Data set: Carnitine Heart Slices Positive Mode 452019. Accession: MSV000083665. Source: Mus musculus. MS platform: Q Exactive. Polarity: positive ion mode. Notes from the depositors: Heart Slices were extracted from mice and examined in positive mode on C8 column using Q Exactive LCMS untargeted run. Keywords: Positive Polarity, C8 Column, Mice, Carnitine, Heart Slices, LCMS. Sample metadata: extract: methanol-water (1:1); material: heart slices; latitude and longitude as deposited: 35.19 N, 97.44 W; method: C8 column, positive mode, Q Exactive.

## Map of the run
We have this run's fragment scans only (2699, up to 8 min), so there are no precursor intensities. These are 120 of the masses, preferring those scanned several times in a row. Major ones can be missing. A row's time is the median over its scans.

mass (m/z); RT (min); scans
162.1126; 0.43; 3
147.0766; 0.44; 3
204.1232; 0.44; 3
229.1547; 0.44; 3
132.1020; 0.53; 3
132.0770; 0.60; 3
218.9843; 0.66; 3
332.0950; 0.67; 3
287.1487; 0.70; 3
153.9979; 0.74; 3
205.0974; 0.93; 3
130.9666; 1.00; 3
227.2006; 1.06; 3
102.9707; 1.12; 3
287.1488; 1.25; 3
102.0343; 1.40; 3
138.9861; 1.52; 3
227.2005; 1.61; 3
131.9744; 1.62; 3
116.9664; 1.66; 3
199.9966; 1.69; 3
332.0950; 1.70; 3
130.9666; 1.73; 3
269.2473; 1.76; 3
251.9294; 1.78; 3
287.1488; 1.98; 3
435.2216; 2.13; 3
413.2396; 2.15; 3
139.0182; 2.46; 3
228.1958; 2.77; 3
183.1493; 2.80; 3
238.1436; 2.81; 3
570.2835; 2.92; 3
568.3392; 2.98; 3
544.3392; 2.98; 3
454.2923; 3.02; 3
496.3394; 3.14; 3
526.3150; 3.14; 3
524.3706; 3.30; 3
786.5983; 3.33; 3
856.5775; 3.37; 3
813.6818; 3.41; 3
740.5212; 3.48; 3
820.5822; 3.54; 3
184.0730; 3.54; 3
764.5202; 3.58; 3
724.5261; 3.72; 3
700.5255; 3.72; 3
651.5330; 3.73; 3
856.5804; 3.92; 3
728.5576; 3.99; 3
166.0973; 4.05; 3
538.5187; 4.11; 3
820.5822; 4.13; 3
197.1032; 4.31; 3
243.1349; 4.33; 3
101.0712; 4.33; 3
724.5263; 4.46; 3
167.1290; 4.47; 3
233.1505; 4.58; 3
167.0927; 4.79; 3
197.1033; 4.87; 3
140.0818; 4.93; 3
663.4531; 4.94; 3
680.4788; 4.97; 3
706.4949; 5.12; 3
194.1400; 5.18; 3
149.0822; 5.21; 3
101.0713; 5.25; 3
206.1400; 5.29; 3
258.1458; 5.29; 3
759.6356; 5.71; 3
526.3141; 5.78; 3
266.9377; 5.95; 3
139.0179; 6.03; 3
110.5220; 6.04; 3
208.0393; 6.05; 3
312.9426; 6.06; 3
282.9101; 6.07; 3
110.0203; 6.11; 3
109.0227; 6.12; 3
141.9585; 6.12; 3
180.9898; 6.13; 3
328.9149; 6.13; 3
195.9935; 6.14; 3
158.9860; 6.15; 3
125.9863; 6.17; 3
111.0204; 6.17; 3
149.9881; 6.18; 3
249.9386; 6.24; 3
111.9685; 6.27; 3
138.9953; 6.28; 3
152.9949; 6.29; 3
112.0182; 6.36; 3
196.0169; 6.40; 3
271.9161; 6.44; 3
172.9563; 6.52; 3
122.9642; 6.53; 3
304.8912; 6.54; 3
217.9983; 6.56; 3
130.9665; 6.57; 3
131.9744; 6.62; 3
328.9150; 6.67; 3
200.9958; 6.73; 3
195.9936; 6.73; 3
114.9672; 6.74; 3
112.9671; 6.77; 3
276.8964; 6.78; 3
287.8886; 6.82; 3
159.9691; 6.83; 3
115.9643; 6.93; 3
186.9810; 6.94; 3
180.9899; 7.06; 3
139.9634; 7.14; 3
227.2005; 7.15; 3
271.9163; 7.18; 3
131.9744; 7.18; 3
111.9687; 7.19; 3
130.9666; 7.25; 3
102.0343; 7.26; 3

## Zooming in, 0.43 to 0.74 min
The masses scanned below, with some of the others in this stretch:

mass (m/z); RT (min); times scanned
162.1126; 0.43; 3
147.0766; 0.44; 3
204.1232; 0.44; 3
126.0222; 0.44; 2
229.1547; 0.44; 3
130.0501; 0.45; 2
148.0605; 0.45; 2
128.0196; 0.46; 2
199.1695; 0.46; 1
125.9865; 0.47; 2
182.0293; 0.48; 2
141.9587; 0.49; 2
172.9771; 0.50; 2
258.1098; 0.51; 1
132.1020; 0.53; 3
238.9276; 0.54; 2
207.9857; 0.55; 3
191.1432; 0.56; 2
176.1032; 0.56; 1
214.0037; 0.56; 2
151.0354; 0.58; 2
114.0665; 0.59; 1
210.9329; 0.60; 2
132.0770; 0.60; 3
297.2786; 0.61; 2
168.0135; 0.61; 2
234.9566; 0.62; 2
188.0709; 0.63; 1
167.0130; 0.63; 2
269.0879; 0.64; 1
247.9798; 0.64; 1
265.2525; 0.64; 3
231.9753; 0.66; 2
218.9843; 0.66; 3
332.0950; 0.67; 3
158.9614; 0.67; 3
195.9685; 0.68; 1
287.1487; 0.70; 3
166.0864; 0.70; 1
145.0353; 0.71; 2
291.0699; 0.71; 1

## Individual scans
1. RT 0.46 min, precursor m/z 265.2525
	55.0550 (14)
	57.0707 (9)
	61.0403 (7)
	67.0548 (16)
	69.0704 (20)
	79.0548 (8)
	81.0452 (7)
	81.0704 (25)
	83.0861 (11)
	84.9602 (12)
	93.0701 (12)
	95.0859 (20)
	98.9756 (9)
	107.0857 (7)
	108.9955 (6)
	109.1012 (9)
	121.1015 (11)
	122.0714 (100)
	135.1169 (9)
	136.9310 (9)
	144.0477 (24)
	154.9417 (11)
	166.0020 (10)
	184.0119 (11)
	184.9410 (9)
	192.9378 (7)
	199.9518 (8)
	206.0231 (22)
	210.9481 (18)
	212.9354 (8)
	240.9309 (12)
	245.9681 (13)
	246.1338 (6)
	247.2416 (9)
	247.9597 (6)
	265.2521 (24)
Ion formula probably C18H33O+.

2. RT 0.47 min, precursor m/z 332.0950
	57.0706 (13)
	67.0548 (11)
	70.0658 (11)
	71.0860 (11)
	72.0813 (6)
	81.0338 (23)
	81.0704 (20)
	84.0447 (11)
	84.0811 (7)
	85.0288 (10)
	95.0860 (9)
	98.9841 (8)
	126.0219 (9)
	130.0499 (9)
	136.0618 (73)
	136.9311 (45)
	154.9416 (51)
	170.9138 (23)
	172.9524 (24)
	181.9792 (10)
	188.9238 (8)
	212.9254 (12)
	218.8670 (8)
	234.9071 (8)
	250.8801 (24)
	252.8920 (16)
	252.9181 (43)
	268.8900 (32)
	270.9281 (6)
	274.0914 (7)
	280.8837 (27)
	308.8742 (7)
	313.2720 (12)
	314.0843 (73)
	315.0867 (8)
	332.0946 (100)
Ion formula probably C11H19NNaO9+. A better scan would help confirm this.

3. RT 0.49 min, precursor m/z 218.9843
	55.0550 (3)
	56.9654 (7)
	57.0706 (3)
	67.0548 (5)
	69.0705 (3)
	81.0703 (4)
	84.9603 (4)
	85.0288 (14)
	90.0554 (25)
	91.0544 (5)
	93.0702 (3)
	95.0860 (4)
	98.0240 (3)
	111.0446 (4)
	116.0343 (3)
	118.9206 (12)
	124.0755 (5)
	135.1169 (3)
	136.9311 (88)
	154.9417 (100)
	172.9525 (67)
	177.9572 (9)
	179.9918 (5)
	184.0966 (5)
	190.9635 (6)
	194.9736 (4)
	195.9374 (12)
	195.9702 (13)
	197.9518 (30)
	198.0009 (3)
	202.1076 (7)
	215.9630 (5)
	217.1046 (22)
Likely inorganic or metal-containing ion. Estimated probability 0.80.

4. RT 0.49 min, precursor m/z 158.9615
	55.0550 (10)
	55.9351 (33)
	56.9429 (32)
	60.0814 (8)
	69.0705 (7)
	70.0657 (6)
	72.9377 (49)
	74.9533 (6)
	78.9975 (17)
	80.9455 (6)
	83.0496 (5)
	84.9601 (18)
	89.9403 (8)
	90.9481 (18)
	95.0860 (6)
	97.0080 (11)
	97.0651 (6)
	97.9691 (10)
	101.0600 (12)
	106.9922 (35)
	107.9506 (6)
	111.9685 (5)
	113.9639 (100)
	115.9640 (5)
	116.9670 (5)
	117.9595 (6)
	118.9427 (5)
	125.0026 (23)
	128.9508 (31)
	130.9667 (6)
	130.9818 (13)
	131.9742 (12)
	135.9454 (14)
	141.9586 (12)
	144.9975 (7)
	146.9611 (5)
Likely salt cluster ion. Estimated probability 0.80.

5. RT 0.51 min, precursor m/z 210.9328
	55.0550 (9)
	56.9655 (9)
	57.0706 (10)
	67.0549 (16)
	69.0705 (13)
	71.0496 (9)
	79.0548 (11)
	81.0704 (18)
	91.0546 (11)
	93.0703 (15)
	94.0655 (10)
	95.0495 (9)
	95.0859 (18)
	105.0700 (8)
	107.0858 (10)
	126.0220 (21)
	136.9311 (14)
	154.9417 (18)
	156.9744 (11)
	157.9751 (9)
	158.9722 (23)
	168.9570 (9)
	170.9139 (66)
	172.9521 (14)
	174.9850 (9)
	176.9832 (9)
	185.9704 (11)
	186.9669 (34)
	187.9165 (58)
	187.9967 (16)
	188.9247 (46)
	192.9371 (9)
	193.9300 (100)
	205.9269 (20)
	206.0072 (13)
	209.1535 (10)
Formula: undetermined. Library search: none.

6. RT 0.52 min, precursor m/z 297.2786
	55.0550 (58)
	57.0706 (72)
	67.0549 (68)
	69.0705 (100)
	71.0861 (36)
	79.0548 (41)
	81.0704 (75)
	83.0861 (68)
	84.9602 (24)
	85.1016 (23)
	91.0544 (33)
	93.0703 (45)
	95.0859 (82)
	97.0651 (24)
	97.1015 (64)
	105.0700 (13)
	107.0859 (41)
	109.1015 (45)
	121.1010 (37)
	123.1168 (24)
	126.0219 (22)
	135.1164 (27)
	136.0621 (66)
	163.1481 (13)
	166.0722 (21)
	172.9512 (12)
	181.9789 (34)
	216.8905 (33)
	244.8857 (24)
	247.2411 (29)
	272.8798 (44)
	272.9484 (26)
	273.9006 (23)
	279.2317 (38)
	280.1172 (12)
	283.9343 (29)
Tentatively the lipid FA 18:1 methyl ester (C19H36O2, [M+H]+). Estimated probability 0.61.
Annotated peaks:
- 163.1481 = C12H19+
- 135.1164 = C10H15+
- 123.1168 = C9H15+
- 121.1010 = C9H13+
- 109.1015 = C8H13+
- 107.0859 = C8H11+
- 105.0700 = C8H9+
- 97.1015 = C7H13+
- 97.0651 = C6H9O+
- 95.0859 = C7H11+
- 93.0703 = C7H9+
- 91.0544 = C7H7+
- 85.1016 = C6H13+
- 83.0861 = C6H11+
- 81.0704 = C6H9+
- 79.0548 = C6H7+
- 71.0861 = C5H11+
- 69.0705 = C5H9+
- 67.0549 = C5H7+
- 57.0706 = C4H9+
- 55.0550 = C4H7+

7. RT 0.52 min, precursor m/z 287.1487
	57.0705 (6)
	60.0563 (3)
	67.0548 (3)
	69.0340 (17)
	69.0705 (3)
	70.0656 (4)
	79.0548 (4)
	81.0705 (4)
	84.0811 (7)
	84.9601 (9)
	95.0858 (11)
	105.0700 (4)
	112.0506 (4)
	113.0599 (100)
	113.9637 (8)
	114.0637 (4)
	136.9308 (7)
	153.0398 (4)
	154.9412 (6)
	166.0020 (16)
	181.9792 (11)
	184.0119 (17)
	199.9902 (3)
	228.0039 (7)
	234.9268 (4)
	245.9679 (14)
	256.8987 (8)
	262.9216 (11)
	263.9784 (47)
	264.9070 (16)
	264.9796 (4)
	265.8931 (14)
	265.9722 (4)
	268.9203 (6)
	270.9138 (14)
The ion is C14H23O6+. A better scan would help confirm this. Some main peaks are unassigned, so the spectrum may be mixed.

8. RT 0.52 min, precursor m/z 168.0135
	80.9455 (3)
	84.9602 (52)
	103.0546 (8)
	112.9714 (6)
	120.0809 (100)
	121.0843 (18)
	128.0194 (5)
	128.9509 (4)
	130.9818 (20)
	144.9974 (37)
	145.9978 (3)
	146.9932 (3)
Likely inorganic or metal-containing ion. A better scan would help confirm this. Estimated probability 0.78.

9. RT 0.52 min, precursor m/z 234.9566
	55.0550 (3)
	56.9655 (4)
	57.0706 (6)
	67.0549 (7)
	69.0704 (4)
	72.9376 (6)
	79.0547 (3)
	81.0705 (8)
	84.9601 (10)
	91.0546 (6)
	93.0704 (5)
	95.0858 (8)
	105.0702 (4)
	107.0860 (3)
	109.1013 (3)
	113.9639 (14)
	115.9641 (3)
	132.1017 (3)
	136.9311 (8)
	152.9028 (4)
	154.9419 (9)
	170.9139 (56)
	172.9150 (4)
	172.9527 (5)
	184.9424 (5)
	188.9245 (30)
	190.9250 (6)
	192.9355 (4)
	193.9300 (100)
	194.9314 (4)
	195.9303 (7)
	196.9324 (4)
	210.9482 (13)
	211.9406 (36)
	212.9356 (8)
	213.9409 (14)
Likely inorganic or metal-containing ion. Estimated probability 0.80.

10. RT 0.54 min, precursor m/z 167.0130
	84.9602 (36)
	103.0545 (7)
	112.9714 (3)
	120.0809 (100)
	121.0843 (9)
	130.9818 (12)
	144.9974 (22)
Likely inorganic or metal-containing ion. A better scan would help confirm this. Estimated probability 0.74.

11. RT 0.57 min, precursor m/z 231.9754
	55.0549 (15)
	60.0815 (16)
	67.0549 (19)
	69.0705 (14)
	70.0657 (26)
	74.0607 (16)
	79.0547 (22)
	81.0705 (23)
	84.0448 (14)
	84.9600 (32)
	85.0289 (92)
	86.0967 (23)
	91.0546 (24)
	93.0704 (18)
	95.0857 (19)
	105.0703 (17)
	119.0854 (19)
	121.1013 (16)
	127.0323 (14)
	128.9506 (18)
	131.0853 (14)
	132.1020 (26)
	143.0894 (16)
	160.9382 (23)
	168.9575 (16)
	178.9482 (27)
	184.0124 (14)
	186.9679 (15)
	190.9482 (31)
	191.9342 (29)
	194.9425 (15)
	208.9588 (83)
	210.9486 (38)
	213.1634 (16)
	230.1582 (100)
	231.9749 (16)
Likely inorganic or metal-containing ion. A better scan would help confirm this. Estimated probability 0.78.

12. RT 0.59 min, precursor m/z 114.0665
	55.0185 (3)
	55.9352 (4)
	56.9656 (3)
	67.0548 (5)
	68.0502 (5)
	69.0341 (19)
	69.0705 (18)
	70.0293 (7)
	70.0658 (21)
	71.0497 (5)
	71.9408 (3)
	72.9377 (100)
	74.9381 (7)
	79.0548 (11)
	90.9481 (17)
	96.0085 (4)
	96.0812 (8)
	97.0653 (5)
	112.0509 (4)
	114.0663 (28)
Ion formula probably C4H8N3O+. A better scan would help confirm this.

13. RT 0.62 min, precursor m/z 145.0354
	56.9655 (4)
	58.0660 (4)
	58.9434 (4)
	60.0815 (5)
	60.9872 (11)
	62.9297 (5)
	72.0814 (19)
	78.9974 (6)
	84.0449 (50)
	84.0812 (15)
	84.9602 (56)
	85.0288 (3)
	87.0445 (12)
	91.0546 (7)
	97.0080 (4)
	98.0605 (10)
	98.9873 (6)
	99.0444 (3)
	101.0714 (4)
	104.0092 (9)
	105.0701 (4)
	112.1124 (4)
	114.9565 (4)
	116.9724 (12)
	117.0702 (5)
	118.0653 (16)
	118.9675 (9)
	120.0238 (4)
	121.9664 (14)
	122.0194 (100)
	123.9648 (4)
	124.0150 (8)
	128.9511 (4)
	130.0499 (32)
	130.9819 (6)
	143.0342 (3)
Formula: undetermined. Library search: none.

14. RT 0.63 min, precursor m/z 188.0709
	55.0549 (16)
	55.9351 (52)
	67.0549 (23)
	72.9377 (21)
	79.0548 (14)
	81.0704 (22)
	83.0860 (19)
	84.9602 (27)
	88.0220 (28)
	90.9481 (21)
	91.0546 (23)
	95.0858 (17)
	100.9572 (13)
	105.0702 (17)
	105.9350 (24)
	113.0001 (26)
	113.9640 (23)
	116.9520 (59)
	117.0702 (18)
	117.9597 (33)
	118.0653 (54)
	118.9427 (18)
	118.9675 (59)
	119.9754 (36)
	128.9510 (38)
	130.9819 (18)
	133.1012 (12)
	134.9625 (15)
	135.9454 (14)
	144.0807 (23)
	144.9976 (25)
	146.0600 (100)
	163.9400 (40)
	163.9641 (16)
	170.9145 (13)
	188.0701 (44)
Ion formula probably C11H10NO2+. Some main peaks are unassigned, so the spectrum may be mixed.

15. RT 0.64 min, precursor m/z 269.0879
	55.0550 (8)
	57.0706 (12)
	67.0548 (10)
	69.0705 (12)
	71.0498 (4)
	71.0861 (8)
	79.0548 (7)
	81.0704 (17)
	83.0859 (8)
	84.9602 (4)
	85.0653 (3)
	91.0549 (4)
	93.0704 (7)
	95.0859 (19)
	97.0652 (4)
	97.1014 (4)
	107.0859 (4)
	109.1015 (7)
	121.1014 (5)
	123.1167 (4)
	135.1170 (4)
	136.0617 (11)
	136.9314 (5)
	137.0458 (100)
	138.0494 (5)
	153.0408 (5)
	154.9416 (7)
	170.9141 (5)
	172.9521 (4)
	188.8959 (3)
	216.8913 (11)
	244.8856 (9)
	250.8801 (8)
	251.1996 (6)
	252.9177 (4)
[M+H]+ of C10H12N4O5, probably Inosine, O=c1nc[nH]c2c1ncn2C1OC(CO)C(O)C1O. Estimated probability 0.72.
Annotated peaks:
- 153.0408 = C5H5N4O2+
- 137.0458 = C5H5N4O+ (piece *n1cnc2c(=O)nc[nH]c21)
- 136.0617 = C4H10NO4+
- 109.1015 = C8H13+
- 95.0859 = C7H11+
- 93.0704 = C7H9+
- 83.0859 = C6H11+
- 81.0704 = C6H9+
- 79.0548 = C6H7+
- 71.0498 = C4H7O+
- 69.0705 = C5H9+
- 67.0548 = C5H7+
- 57.0706 = C4H9+
- 55.0550 = C4H7+
Candidates for C10H12N4O5 [M+H]+, with the chance of each:
- 72% Inosine, O=c1nc[nH]c2c1ncn2C1OC(CO)C(O)C1O
- 6% Allopurinol riboside, OCC1OC(n2ncc3c(O)ncnc32)C(O)C1O
- 22% something else

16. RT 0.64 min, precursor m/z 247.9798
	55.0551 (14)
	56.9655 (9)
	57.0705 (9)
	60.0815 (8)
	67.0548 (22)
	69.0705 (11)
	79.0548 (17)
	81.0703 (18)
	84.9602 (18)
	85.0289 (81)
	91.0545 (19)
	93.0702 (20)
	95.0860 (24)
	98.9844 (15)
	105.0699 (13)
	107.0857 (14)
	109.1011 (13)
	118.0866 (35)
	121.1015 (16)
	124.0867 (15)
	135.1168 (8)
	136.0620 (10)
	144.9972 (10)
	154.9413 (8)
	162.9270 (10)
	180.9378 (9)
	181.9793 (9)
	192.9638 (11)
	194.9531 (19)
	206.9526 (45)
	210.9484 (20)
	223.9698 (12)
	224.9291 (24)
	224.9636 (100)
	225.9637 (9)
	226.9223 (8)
Formula: undetermined. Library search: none.

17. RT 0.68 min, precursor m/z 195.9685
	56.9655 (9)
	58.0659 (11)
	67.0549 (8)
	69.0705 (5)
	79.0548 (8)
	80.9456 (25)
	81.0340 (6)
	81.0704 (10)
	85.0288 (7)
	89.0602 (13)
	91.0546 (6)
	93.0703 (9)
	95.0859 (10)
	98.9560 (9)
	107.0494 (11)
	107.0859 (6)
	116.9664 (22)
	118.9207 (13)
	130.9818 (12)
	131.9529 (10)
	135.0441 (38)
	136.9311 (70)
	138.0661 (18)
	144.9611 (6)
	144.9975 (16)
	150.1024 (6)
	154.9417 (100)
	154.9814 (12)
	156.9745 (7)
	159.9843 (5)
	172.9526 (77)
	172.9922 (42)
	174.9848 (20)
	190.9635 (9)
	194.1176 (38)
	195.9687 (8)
Likely metal adduct ion. Estimated probability 0.55.

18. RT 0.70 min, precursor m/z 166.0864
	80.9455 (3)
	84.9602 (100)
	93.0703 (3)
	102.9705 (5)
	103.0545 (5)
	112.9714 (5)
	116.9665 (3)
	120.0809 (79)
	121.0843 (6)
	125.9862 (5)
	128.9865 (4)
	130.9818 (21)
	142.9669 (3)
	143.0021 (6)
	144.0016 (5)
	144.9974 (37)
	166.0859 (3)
The ion is C9H12NO2+. A better scan would help confirm this. Some main peaks are unassigned, so the spectrum may be mixed.

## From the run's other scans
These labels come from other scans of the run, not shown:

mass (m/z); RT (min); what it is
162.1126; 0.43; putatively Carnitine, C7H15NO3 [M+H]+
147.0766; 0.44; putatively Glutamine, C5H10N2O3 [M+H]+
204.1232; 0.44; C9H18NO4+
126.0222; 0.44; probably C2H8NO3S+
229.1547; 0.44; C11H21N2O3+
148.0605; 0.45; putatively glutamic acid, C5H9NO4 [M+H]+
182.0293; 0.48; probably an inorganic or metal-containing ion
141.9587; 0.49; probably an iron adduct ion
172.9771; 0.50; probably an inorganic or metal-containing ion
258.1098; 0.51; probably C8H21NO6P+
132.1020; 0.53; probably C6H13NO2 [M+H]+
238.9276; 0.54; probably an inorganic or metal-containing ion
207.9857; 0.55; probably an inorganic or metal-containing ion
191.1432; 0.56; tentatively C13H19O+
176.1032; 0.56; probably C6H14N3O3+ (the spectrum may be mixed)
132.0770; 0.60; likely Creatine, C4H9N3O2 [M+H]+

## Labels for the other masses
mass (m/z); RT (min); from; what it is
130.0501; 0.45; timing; probably [M+H-NH3]+ of the molecule that gives 147.0766 (putatively Glutamine)
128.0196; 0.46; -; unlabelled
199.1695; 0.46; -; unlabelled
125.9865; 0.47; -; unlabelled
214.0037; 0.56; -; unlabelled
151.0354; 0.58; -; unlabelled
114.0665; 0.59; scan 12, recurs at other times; tentatively C4H8N3O+ (perhaps background, or a peak's tail)
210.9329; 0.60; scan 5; unlabelled
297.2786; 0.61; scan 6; tentatively FA 18:1 methyl ester, C19H36O2 [M+H]+
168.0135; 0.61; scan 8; probably an inorganic or metal-containing ion
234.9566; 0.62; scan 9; probably an inorganic or metal-containing ion
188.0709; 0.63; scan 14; tentatively C11H10NO2+ (the spectrum may be mixed)
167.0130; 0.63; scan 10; probably an inorganic or metal-containing ion
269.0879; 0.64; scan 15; likely Inosine, C10H12N4O5 [M+H]+
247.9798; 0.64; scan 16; unlabelled
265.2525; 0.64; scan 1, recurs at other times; tentatively C18H33O+ (perhaps background, or a peak's tail)
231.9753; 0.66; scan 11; probably an inorganic or metal-containing ion
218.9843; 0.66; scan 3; probably an inorganic or metal-containing ion
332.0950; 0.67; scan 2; tentatively C11H19NNaO9+
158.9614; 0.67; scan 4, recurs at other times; probably a salt cluster ion (perhaps background, or a peak's tail)
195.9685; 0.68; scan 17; probably a metal adduct ion
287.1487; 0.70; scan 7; probably C14H23O6+ (the spectrum may be mixed)
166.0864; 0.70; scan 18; probably C9H12NO2+ (the spectrum may be mixed)
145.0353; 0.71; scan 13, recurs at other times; unlabelled (perhaps background, or a peak's tail)
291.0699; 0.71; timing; probably [M+Na]+ of the molecule that gives 269.0879 (likely Inosine)

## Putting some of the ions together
- At 0.44 min, 2 masses probably come from one molecule, putatively Glutamine (C5H10N2O3): 147.0766 [M+H]+ and 130.0501 [M+H-NH3]+.
- At 0.64 min, 2 masses probably come from one molecule, likely Inosine (C10H12N4O5): 269.0879 [M+H]+ and 291.0699 [M+Na]+.